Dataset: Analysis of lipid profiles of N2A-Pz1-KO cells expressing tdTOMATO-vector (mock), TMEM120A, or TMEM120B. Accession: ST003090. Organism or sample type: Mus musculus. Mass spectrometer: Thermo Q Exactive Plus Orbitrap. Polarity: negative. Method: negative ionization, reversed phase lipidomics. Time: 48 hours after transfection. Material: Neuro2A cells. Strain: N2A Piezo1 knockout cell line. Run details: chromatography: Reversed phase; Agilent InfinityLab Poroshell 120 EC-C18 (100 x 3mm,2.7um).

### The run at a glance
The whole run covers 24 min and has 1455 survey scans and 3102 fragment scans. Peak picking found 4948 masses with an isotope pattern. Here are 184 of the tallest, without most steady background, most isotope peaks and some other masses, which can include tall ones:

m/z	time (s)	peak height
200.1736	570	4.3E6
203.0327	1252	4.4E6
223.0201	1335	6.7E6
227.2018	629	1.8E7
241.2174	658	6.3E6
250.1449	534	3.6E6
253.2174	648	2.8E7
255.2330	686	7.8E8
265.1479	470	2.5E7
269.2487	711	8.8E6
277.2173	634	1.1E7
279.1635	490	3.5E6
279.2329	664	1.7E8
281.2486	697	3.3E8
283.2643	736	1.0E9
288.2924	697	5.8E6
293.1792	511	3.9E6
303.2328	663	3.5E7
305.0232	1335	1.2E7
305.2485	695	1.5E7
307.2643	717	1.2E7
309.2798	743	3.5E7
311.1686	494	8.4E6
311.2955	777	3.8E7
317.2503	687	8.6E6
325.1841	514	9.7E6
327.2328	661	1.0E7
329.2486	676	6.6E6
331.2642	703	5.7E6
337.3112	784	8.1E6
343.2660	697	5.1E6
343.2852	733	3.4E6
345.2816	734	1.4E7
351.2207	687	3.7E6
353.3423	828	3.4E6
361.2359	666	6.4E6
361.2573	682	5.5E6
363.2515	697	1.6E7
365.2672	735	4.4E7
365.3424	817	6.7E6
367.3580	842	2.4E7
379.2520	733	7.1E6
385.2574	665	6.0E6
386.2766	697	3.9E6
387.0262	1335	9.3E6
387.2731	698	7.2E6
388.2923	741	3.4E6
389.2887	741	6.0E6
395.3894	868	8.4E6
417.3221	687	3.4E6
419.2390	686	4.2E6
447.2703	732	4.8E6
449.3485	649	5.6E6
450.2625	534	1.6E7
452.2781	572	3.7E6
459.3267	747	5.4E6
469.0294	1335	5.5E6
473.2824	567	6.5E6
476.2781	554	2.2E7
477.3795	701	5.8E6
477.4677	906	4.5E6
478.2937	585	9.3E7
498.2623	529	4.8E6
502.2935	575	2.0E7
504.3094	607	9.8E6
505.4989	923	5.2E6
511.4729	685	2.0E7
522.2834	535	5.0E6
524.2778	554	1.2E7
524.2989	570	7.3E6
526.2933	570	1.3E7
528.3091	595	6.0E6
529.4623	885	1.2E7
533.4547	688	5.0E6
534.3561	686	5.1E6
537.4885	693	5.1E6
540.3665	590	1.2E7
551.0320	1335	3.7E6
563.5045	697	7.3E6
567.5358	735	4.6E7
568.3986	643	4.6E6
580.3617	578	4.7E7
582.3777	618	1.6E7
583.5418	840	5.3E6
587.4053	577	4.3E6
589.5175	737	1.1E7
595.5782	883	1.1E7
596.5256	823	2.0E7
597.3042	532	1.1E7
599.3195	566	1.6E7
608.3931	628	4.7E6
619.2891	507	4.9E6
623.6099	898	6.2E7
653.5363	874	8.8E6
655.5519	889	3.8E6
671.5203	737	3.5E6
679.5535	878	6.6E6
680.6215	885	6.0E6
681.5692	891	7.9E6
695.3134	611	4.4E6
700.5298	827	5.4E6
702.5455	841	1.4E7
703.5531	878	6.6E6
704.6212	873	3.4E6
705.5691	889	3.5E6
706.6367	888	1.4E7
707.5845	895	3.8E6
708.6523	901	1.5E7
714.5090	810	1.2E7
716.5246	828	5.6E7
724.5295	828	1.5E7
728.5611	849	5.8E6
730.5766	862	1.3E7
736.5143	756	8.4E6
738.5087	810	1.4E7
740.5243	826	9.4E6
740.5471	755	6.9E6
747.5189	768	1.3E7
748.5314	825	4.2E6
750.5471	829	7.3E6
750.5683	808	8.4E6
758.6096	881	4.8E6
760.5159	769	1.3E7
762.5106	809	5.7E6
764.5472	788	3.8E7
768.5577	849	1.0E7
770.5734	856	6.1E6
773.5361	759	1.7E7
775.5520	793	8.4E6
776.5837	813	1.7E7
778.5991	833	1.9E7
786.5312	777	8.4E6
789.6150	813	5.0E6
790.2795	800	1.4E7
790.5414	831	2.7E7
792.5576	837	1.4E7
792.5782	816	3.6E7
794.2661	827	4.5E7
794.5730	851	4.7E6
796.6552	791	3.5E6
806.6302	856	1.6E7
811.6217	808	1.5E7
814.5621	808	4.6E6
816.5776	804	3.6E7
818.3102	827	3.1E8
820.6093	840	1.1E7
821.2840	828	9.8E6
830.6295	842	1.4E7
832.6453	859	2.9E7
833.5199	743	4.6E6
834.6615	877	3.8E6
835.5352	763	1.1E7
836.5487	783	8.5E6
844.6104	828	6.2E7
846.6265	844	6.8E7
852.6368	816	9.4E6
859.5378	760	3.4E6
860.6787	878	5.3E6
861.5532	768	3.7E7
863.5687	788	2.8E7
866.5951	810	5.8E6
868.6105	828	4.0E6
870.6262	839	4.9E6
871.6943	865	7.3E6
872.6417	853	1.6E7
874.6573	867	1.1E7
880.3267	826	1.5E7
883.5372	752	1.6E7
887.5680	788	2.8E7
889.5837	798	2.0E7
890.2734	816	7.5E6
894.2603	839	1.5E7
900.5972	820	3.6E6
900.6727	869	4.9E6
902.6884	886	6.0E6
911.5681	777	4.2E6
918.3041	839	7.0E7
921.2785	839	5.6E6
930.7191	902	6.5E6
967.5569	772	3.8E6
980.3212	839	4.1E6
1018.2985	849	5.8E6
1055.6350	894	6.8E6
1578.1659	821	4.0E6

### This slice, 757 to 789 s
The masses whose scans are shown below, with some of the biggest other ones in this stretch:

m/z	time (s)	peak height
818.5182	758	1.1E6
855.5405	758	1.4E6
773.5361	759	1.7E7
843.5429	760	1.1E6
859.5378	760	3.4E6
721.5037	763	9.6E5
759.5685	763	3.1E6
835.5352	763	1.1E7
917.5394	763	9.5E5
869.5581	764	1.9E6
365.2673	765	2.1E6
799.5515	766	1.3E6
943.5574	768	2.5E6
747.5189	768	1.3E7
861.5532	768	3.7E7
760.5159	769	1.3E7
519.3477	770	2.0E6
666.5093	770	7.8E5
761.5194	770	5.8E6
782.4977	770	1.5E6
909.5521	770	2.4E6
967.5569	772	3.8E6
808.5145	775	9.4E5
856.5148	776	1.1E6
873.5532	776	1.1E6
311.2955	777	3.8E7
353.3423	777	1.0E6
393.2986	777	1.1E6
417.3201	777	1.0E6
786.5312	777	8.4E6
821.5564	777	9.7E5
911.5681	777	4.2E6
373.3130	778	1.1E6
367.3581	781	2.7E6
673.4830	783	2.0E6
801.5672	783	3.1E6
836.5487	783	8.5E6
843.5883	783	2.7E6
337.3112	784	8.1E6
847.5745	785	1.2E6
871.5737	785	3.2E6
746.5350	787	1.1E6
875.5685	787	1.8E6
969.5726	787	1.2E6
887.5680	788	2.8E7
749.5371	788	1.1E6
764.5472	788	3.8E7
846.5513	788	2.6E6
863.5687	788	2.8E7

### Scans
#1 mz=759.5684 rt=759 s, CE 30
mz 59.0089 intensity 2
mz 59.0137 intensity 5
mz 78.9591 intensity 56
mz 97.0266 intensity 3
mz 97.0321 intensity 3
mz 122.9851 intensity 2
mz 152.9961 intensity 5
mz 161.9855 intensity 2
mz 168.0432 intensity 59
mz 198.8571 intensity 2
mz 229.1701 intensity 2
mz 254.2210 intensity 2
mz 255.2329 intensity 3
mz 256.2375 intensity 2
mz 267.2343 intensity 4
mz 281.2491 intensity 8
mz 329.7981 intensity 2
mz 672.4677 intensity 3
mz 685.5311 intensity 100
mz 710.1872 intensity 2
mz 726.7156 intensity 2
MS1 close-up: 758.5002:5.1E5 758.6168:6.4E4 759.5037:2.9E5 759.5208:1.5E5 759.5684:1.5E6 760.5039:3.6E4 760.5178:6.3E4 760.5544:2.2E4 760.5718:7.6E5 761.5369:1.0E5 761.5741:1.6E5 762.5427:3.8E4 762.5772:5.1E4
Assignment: Likely formula C39H77N2O6P ([M+CH3COO]-, ion C41H80N2O8P-). Class: Sphingolipids.
Fragment ions:
- 685.5311 = C38H74N2O6P- (loss of C3H6O2)
- 281.2491 = C18H33O2-
- 267.2343 = C17H31O2-
- 168.0432 = C4H11NO4P-
- 152.9961 = C3H6O5P-
- 78.9591 = O3P-
- 59.0137 = C2H3O2-

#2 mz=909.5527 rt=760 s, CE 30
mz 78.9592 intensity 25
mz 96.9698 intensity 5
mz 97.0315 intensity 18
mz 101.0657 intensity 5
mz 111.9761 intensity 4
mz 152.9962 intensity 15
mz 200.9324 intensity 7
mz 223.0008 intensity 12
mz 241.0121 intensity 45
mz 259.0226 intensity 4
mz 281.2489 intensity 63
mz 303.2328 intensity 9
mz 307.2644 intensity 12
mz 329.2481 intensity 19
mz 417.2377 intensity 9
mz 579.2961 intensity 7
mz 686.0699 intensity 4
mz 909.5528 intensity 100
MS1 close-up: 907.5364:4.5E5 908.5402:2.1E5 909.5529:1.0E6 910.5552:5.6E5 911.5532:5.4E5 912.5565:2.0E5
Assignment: Level 3: PI 40:6 | C49H83O13P | [M-H]-.
Fragment ions:
- 909.5528 = C49H82O13P- (precursor)
- 579.2961 = C27H48O11P-
- 329.2481 = C22H33O2-
- 307.2644 = C20H35O2-
- 303.2328 = C20H31O2-
- 281.2489 = C18H33O2-
- 259.0226 = C6H12O9P-
- 241.0121 = C6H10O8P-
- 223.0008 = C6H8O7P-
- 152.9962 = C3H6O5P-
- 96.9698 = H2O4P-
- 78.9592 = O3P-

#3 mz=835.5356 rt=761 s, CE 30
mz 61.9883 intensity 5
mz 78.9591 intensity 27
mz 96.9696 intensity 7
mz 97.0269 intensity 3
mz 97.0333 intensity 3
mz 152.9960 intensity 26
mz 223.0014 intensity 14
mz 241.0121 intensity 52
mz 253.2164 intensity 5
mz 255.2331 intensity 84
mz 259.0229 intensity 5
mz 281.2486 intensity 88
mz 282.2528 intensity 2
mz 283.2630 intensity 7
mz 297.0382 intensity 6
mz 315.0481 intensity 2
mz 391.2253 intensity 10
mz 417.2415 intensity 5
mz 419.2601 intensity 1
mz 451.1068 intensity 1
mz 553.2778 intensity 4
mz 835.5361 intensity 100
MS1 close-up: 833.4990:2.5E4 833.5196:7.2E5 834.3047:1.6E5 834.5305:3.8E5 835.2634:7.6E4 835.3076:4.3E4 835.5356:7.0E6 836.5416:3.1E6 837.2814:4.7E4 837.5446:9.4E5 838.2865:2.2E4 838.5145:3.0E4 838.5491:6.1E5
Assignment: Lipid: PI 16:0_18:1 (C43H81O13P, [M-H]-).
Fragment ions:
- 835.5361 = C43H80O13P- (precursor)
- 553.2778 = C25H46O11P-
- 297.0382 = C9H14O9P-
- 283.2630 = C18H35O2-
- 281.2486 = C18H33O2-
- 259.0229 = C6H12O9P-
- 255.2331 = C16H31O2-
- 253.2164 = C16H29O2-
- 241.0121 = C6H10O8P-
- 223.0014 = C6H8O7P-
- 152.9960 = C3H6O5P-
- 96.9696 = H2O4P-
- 78.9591 = O3P-

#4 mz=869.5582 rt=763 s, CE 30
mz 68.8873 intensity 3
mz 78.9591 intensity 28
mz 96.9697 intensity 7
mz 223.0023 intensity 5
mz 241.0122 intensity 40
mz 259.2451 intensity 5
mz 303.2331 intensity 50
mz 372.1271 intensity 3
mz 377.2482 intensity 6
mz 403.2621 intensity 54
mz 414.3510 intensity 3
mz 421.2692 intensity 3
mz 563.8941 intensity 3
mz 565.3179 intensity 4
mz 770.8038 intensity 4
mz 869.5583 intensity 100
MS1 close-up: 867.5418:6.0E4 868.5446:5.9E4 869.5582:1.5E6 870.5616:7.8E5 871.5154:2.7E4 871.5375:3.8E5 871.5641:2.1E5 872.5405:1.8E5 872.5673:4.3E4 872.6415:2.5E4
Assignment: Ion formula C47H82O12P-; adduct and structure open. Class: Glycerophospholipids.
Fragment ions:
- 869.5583 = C47H82O12P- (precursor)
- 565.3179 = C27H50O10P-
- 303.2331 = C20H31O2-
- 259.2451 = C19H31-
- 241.0122 = C6H10O8P-
- 96.9697 = H2O4P-
- 78.9591 = O3P-

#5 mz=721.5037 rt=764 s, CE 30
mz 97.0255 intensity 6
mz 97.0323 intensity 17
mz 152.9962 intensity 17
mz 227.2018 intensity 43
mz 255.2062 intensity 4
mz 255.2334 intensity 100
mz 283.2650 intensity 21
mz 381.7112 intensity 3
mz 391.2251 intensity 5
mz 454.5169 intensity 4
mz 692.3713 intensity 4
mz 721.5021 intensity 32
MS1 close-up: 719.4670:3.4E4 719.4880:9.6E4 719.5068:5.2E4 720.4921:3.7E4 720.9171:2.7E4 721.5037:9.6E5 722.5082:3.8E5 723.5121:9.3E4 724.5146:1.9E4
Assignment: phosphatidylglycerol (or its isomer BMP); PG 16:0_16:0; C38H75O10P; [M-H]-.
Fragment ions:
- 721.5021 = C38H74O10P- (precursor)
- 391.2251 = C19H36O6P-
- 283.2650 = C18H35O2-
- 255.2334 = C16H31O2-
- 227.2018 = C14H27O2-
- 152.9962 = C3H6O5P-

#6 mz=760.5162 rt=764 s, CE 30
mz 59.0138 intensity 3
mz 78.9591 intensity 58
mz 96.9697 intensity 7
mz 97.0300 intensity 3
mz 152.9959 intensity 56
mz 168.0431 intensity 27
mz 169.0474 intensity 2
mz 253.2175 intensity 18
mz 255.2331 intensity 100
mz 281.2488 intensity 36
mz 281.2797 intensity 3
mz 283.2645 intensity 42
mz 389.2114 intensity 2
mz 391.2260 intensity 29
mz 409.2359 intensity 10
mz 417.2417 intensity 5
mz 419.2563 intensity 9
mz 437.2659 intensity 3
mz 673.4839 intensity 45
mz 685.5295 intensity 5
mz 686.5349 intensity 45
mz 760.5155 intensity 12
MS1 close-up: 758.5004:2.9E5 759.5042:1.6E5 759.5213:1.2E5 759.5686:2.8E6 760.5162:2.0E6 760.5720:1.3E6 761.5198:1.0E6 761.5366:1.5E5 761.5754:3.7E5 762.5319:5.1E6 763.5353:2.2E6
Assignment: Level 3: PS 34:1 | C40H76NO10P | [M-H]-. Only the total of carbons and double bonds is known.
Fragment ions:
- 760.5155 = C40H75NO10P- (precursor)
- 673.4839 = C37H70O8P- (loss of C3H5NO2)
- 419.2563 = C21H40O6P-
- 283.2645 = C18H35O2-
- 281.2488 = C18H33O2-
- 255.2331 = C16H31O2-
- 253.2175 = C16H29O2-
- 168.0431 = C4H11NO4P-
- 152.9959 = C3H6O5P-
- 96.9697 = H2O4P-
- 78.9591 = O3P-

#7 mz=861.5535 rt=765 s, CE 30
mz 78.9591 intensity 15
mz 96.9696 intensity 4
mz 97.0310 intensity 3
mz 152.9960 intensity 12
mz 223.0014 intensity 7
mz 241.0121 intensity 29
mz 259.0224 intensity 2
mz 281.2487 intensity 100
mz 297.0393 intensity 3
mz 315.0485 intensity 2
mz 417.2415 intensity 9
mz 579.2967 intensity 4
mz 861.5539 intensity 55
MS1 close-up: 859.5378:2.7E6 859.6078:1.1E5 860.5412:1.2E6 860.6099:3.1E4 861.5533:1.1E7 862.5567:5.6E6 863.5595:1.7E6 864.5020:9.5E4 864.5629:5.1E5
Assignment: phosphatidylinositol; PI 18:1_18:1; C45H83O13P; [M-H]-.
Fragment ions:
- 861.5539 = C45H82O13P- (precursor)
- 281.2487 = C18H33O2-
- 241.0121 = C6H10O8P-
- 223.0014 = C6H8O7P-
- 152.9960 = C3H6O5P-
- 78.9591 = O3P-

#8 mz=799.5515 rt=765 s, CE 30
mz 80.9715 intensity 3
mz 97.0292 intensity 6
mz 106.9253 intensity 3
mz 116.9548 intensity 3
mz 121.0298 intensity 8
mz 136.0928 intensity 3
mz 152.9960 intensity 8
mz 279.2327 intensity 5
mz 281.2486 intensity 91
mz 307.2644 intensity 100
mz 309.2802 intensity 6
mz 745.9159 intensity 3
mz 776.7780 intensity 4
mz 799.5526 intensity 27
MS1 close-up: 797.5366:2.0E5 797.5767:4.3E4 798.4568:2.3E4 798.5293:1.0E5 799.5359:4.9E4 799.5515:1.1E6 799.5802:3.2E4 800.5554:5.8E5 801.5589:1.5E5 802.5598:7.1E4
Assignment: The fragments point to phosphatidylglycerol (or its isomer BMP): PG 18:1_20:2, C44H81O10P, [M-H]-.
Fragment ions:
- 799.5526 = C44H80O10P- (precursor)
- 309.2802 = C20H37O2-
- 307.2644 = C20H35O2-
- 281.2486 = C18H33O2-
- 279.2327 = C18H31O2-
- 152.9960 = C3H6O5P-
- 121.0298 = C7H5O2-
- 97.0292 = C5H5O2-

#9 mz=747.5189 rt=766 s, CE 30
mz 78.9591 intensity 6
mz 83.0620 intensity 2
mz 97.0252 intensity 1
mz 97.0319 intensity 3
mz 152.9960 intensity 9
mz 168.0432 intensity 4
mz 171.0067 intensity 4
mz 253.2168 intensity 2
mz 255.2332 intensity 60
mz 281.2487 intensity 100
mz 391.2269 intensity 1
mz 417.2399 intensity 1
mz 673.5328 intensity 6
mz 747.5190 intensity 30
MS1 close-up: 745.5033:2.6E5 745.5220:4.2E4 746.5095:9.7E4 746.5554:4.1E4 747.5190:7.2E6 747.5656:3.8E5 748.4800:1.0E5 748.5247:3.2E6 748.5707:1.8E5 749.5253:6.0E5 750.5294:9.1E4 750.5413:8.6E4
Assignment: Fragments are those of a phosphatidylglycerol (or its isomer BMP). Mass fits PG 16:0_18:1, C40H77O10P, as [M-H]-.
Fragment ions:
- 747.5190 = C40H76O10P- (precursor)
- 281.2487 = C18H33O2-
- 255.2332 = C16H31O2-
- 152.9960 = C3H6O5P-
- 78.9591 = O3P-

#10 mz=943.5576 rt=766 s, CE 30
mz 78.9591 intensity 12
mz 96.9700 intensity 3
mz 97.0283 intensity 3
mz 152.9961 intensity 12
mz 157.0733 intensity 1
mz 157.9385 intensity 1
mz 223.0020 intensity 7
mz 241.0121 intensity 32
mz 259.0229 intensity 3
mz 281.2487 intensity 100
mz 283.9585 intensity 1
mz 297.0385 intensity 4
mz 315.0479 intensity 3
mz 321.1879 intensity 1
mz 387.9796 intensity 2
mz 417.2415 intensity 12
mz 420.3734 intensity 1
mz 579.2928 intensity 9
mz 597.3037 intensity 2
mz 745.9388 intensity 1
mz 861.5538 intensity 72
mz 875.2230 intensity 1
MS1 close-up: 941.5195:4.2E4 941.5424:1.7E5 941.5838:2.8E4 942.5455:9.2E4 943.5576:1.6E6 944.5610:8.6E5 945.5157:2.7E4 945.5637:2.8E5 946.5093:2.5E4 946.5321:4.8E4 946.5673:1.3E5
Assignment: Elutes with scan 7, and the two masses fit one molecule, C45H83O13P, as [M-H]- there and [M-H+CH3COONa]- here. Without that clue: Tentative composition C49H84O15P-. Another ion of the same compound would help confirm this.
Fragment ions:
- 579.2928 = C27H48O11P-
- 281.2487 = C18H33O2-
- 241.0121 = C6H10O8P-
- 223.0020 = C6H8O7P-
- 152.9961 = C3H6O5P-
- 78.9591 = O3P-

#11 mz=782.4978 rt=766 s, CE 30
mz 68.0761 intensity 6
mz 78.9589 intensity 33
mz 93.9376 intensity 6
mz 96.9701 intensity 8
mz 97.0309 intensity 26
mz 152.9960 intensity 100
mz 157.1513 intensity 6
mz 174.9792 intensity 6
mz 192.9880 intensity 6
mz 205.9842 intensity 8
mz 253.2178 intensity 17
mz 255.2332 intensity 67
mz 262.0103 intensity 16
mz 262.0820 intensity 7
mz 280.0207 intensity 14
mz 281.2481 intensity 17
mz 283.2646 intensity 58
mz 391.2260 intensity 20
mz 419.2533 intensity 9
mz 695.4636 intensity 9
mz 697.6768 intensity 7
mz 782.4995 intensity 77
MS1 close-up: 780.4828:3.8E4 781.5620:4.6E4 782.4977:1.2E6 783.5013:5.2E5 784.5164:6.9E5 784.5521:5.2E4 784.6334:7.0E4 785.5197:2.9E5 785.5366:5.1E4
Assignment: Elutes with scan 6, and the two masses fit one molecule, C40H76NO10P, as [M-H]- there and [M+Na-2H]- here. [M+Na-2H]- of PS 34:1, C40H76NO10P. Another ion of the same compound would help confirm this.
Fragment ions:
- 782.4995 = C40H74NNaO10P- (precursor)
- 283.2646 = C18H35O2-
- 280.0207 = C6H12NNaO8P-
- 262.0820 = C8H18NNaO5P-
- 262.0103 = C6H10NNaO7P-
- 255.2332 = C16H31O2-
- 253.2178 = C16H29O2-
- 205.9842 = C3H6NNaO6P-
- 192.9880 = C3H7NaO6P-
- 174.9792 = C5H4O5P-
- 96.9701 = H2O4P-
- 78.9589 = O3P-

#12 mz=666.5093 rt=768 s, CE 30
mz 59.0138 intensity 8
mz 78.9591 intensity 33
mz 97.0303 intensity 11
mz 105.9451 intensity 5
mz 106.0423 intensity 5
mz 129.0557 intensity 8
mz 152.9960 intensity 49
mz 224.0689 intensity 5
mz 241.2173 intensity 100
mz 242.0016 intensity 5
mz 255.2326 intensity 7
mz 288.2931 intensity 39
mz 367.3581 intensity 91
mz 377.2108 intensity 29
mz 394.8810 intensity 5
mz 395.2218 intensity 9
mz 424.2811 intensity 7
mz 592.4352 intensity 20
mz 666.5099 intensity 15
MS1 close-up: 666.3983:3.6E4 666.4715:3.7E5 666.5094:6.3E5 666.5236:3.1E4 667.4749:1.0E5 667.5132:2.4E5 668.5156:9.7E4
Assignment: Formula candidates: C35H73NO8P-, score 0.87. Under C35H73NO8P-: peaks explained: 592.4352 C31H63NO7P-, 424.2811 C20H43NO6P-, 395.2218 C18H36O7P-, 367.3581 C24H47O2-, 255.2326 C16H31O2-, 241.2173 C15H29O2-, 224.0689 C7H15NO5P-, 152.9960 C3H6O5P-, 129.0557 C6H9O3-, 97.0303 C5H5O2-, 78.9591 O3P-, 59.0138 C2H3O2-.

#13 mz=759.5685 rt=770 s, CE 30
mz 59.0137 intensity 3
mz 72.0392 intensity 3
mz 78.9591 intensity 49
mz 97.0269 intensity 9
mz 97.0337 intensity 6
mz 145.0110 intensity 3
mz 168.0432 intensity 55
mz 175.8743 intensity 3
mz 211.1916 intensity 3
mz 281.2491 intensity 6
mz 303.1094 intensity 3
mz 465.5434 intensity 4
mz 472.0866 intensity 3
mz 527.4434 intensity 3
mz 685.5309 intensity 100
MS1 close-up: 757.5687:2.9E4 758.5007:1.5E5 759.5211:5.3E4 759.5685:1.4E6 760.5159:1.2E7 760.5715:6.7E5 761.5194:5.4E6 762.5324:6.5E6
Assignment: Likely formula C39H77N2O6P ([M+CH3COO]-, ion C41H80N2O8P-). Class: Sphingolipids.
Fragment ions:
- 685.5309 = C38H74N2O6P- (loss of C3H6O2)
- 281.2491 = C18H33O2-
- 168.0432 = C4H11NO4P-
- 78.9591 = O3P-

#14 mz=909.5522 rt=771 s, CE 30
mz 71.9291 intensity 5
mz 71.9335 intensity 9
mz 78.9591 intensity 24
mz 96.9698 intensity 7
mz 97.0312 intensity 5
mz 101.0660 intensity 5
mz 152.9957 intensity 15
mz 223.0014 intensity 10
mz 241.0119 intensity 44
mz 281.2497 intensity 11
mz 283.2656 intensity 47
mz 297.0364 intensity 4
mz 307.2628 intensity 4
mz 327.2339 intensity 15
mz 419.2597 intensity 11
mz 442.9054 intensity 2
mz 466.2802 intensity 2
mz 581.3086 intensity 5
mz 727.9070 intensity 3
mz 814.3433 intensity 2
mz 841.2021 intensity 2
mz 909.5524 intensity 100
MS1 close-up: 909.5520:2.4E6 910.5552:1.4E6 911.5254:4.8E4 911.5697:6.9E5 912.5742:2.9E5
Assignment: Fragments are those of a phosphatidylinositol. Mass fits PI 18:0_22:6, C49H83O13P, as [M-H]-.
Fragment ions:
- 909.5524 = C49H82O13P- (precursor)
- 581.3086 = C27H50O11P-
- 327.2339 = C22H31O2-
- 307.2628 = C20H35O2-
- 283.2656 = C18H35O2-
- 281.2497 = C18H33O2-
- 241.0119 = C6H10O8P-
- 223.0014 = C6H8O7P-
- 152.9957 = C3H6O5P-
- 96.9698 = H2O4P-
- 78.9591 = O3P-

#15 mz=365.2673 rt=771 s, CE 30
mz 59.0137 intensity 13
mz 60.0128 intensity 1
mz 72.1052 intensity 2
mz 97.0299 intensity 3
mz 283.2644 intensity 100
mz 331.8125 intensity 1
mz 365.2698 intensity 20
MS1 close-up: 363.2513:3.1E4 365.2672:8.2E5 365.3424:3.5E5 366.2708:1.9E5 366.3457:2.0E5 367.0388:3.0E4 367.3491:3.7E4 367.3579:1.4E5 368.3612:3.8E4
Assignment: Formula candidates: C20H36F3O2-, score 0.17. Fragments with one fitting formula: 59.0137 C2H3O2-.

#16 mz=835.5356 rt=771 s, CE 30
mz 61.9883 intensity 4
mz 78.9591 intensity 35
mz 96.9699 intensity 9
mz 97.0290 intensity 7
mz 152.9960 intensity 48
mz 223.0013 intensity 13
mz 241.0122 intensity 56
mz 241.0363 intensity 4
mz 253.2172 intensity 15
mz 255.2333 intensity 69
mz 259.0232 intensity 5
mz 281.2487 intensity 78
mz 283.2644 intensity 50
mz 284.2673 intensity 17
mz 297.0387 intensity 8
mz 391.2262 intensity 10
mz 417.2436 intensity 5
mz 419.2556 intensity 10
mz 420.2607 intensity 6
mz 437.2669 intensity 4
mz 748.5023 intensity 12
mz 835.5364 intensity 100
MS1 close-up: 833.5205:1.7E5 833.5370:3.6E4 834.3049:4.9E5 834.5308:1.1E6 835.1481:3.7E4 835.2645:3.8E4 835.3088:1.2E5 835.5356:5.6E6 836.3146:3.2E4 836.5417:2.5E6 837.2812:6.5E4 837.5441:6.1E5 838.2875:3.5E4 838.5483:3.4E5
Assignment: The fragments point to phosphatidylinositol: PI 16:0_18:1, C43H81O13P, [M-H]-.
Fragment ions:
- 835.5364 = C43H80O13P- (precursor)
- 419.2556 = C21H40O6P-
- 283.2644 = C18H35O2-
- 281.2487 = C18H33O2-
- 255.2333 = C16H31O2-
- 253.2172 = C16H29O2-
- 241.0363 = C10H9O7-
- 241.0122 = C6H10O8P-
- 223.0013 = C6H8O7P-
- 152.9960 = C3H6O5P-
- 97.0290 = C5H5O2-
- 96.9699 = H2O4P-
- 78.9591 = O3P-

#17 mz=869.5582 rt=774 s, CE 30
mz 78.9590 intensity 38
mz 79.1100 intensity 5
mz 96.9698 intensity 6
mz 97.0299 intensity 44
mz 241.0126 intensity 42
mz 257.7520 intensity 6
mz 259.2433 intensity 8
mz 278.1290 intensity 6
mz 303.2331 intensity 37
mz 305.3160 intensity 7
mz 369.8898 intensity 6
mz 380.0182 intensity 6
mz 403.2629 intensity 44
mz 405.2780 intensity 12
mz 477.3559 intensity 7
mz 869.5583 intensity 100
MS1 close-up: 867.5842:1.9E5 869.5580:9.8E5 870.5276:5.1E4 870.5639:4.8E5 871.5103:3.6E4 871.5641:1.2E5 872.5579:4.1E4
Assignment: Tentatively the lipid PI O-38:5 (C47H83O12P, [M-H]-).
Fragment ions:
- 869.5583 = C47H82O12P- (precursor)
- 303.2331 = C20H31O2-
- 259.2433 = C19H31-
- 97.0299 = C5H5O2-
- 96.9698 = H2O4P-
- 78.9590 = O3P-

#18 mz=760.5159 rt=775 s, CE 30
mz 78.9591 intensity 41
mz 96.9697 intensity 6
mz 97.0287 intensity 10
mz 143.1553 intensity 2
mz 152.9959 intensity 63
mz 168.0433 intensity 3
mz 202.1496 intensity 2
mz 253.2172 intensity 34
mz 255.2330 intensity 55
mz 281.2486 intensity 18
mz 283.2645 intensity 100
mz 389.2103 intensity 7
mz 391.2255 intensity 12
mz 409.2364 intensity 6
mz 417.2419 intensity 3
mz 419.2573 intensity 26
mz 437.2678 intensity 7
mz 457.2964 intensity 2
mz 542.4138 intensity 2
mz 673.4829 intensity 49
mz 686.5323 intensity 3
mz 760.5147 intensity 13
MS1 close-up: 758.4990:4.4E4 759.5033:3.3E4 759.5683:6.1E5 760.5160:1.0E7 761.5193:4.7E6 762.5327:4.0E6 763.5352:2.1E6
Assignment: Lipid: PS 34:1 (C40H76NO10P, [M-H]-).
Fragment ions:
- 760.5147 = C40H75NO10P- (precursor)
- 673.4829 = C37H70O8P- (loss of C3H5NO2)
- 437.2678 = C21H42O7P-
- 419.2573 = C21H40O6P-
- 283.2645 = C18H35O2-
- 281.2486 = C18H33O2-
- 255.2330 = C16H31O2-
- 253.2172 = C16H29O2-
- 152.9959 = C3H6O5P-
- 97.0287 = C5H5O2-
- 96.9697 = H2O4P-
- 78.9591 = O3P-

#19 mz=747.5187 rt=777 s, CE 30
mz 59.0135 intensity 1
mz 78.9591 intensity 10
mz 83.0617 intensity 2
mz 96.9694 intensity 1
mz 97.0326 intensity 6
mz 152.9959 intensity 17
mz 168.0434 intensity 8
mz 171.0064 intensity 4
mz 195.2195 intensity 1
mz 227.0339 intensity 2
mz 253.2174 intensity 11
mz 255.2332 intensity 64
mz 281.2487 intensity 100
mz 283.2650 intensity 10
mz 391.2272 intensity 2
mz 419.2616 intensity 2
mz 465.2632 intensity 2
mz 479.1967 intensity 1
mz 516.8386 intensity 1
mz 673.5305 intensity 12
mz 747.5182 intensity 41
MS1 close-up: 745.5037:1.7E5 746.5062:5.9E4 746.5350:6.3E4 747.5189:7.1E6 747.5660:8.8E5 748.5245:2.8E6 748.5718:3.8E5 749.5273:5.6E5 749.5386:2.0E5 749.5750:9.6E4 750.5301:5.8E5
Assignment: [M-H]- of PG 16:0_18:1, C40H77O10P (rule-based lipid annotation).
Fragment ions:
- 747.5182 = C40H76O10P- (precursor)
- 283.2650 = C18H35O2-
- 281.2487 = C18H33O2-
- 255.2332 = C16H31O2-
- 253.2174 = C16H29O2-
- 152.9959 = C3H6O5P-
- 78.9591 = O3P-

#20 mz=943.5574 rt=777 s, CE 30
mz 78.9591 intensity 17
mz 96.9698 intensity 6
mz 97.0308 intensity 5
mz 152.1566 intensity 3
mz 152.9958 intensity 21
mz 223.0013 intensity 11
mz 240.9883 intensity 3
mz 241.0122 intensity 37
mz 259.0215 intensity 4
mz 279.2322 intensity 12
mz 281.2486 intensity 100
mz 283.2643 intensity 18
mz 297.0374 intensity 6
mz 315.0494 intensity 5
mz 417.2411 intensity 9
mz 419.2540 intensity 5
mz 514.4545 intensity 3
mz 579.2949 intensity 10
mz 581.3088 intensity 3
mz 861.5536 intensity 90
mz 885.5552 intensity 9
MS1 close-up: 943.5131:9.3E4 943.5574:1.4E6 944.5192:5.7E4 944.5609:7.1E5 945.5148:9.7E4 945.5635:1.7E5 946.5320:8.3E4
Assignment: Comes out with scan 7, and together they fit one molecule, C45H83O13P, as [M-H]- there and [M-H+CH3COONa]- here. Going by this scan only: Likely the lipid PI 38:5 (C47H81O13P, [M+CH3COO]-). Another ion of the same compound would help confirm this.
Fragment ions:
- 579.2949 = C27H48O11P-
- 297.0374 = C9H14O9P-
- 283.2643 = C18H35O2-
- 281.2486 = C18H33O2-
- 279.2322 = C18H31O2-
- 241.0122 = C6H10O8P-
- 223.0013 = C6H8O7P-
- 152.9958 = C3H6O5P-
- 96.9698 = H2O4P-
- 78.9591 = O3P-

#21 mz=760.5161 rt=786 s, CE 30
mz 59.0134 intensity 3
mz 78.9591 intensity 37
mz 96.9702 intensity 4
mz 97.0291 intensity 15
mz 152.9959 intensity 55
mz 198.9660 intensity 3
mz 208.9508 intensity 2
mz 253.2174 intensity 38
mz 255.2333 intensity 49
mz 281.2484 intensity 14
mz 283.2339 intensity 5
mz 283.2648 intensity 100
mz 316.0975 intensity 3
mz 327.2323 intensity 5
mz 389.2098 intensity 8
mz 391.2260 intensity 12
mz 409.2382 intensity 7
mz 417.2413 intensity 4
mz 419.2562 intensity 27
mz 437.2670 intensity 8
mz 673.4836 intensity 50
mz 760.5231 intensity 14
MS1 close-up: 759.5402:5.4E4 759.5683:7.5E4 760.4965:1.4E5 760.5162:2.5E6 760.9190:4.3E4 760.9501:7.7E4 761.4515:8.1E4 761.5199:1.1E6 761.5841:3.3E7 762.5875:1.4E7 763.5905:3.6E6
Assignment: [M-H]- of PS 34:1, C40H76NO10P (rule-based lipid annotation).
Fragment ions:
- 673.4836 = C37H70O8P- (loss of C3H5NO2)
- 437.2670 = C21H42O7P-
- 419.2562 = C21H40O6P-
- 283.2648 = C18H35O2-
- 281.2484 = C18H33O2-
- 255.2333 = C16H31O2-
- 253.2174 = C16H29O2-
- 152.9959 = C3H6O5P-
- 97.0291 = C5H5O2-
- 78.9591 = O3P-

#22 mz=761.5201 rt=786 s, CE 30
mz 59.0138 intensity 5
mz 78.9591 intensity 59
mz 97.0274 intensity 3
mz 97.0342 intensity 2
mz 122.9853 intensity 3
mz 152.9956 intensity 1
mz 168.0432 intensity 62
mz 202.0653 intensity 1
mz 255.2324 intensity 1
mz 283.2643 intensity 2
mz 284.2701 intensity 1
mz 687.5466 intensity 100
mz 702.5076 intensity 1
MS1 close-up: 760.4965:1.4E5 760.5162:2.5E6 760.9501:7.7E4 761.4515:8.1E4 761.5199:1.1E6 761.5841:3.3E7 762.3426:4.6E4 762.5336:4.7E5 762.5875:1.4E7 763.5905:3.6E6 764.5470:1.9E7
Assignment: Ion formula C40H75NO10P-; adduct and structure open. Class: Glycerophospholipids. What was isolated is the M+1 isotope of that ion. The spectrum may be mixed.

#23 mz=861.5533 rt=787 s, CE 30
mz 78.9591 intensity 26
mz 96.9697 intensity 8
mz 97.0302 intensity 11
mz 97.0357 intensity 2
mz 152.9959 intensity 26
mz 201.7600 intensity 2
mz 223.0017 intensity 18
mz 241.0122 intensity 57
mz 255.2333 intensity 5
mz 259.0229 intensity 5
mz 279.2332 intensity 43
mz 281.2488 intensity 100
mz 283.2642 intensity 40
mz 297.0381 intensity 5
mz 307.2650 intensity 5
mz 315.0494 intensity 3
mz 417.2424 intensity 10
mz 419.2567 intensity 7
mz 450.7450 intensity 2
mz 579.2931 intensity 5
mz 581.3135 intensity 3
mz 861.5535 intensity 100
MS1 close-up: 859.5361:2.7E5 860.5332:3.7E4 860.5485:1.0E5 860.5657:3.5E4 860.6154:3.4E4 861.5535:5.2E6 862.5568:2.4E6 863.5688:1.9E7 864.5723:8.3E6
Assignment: Fragments are those of a phosphatidylinositol. Mass fits PI 36:2, C45H83O13P, as [M-H]-.
Fragment ions:
- 861.5535 = C45H82O13P- (precursor)
- 579.2931 = C27H48O11P-
- 307.2650 = C20H35O2-
- 297.0381 = C9H14O9P-
- 283.2642 = C18H35O2-
- 281.2488 = C18H33O2-
- 279.2332 = C18H31O2-
- 259.0229 = C6H12O9P-
- 255.2333 = C16H31O2-
- 241.0122 = C6H10O8P-
- 223.0017 = C6H8O7P-
- 152.9959 = C3H6O5P-
- 97.0302 = C5H5O2-
- 96.9697 = H2O4P-
- 78.9591 = O3P-

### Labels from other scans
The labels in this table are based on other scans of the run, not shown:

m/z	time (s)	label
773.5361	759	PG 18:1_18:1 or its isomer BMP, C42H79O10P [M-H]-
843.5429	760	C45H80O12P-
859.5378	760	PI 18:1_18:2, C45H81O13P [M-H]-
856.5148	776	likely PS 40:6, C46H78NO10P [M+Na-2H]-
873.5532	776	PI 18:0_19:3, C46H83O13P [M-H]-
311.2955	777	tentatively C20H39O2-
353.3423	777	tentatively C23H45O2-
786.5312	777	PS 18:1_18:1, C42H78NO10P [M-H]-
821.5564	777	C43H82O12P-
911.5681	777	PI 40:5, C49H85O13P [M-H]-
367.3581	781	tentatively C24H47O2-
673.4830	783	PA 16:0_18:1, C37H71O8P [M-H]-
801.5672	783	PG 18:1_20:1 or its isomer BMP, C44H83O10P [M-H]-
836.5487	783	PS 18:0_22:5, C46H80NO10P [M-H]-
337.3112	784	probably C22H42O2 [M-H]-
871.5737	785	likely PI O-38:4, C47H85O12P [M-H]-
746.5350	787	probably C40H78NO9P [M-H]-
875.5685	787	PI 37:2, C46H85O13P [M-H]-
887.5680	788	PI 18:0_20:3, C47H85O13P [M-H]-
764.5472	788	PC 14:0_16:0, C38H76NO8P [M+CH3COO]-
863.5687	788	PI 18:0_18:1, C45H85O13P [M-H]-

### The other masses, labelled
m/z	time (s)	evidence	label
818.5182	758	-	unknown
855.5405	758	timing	probably [M-H+CH3COONa]- of the molecule that gives 773.5361 (PG 18:1_18:1 or its isomer BMP)
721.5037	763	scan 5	PG 16:0_16:0 or its isomer BMP, C38H75O10P [M-H]-
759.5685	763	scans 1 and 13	probably C39H77N2O6P [M+CH3COO]-
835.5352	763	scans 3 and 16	PI 16:0_18:1, C43H81O13P [M-H]-
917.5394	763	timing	probably [M-H+CH3COONa]- of the molecule that gives 835.5352 (PI 16:0_18:1)
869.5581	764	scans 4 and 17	tentatively PI O-38:5, C47H83O12P [M-H]-
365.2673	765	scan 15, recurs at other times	unknown (perhaps background, or a peak's tail)
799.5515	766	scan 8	PG 18:1_20:2 or its isomer BMP, C44H81O10P [M-H]-
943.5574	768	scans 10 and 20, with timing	likely PI 38:5, C47H81O13P [M+CH3COO]-, though it may just be [M-H+CH3COONa]- of the molecule that gives 861.5532 (PI 18:1_18:1)
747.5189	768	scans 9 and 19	PG 16:0_18:1 or its isomer BMP, C40H77O10P [M-H]-
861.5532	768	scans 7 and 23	PI 18:1_18:1, C45H83O13P [M-H]-
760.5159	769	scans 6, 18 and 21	PS 34:1, C40H76NO10P [M-H]-
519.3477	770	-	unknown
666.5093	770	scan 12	unknown
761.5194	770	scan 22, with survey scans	probably an isotope peak of 760.5159
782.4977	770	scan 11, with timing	probably [M+Na-2H]- of the molecule that gives 760.5159 (PS 34:1)
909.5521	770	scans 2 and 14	PI 40:6, C49H83O13P [M-H]-
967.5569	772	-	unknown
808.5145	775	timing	probably [M+Na-2H]- of the molecule that gives 786.5312 (PS 18:1_18:1)
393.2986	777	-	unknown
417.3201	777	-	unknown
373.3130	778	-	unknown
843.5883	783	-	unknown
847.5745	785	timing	probably [M+HCOO]- of the molecule that gives 801.5672 (PG 18:1_20:1 or its isomer BMP)
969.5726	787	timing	probably [M-H+CH3COONa]- of the molecule that gives 887.5680 (PI 18:0_20:3)
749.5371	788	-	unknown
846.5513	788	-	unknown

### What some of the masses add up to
- At 759 s, 2 masses probably come from one molecule, PG 18:1_18:1 or its isomer BMP (C42H79O10P): 773.5361 [M-H]- and 855.5405 [M-H+CH3COONa]-.
- At 763 s, 2 masses probably come from one molecule, PI 16:0_18:1 (C43H81O13P): 835.5352 [M-H]- and 917.5394 [M-H+CH3COONa]-.
- At 769 s, 2 masses probably come from one molecule, PS 34:1 (C40H76NO10P): 760.5159 [M-H]- and 782.4977 [M+Na-2H]-.
- At 777 s, 2 masses probably come from one molecule, PS 18:1_18:1 (C42H78NO10P): 786.5312 [M-H]- and 808.5145 [M+Na-2H]-.
- At 783 s, 2 masses probably come from one molecule, PG 18:1_20:1 or its isomer BMP (C44H83O10P): 801.5672 [M-H]- and 847.5745 [M+HCOO]-.
- At 788 s, 2 masses probably come from one molecule, PI 18:0_20:3 (C47H85O13P): 887.5680 [M-H]- and 969.5726 [M-H+CH3COONa]-.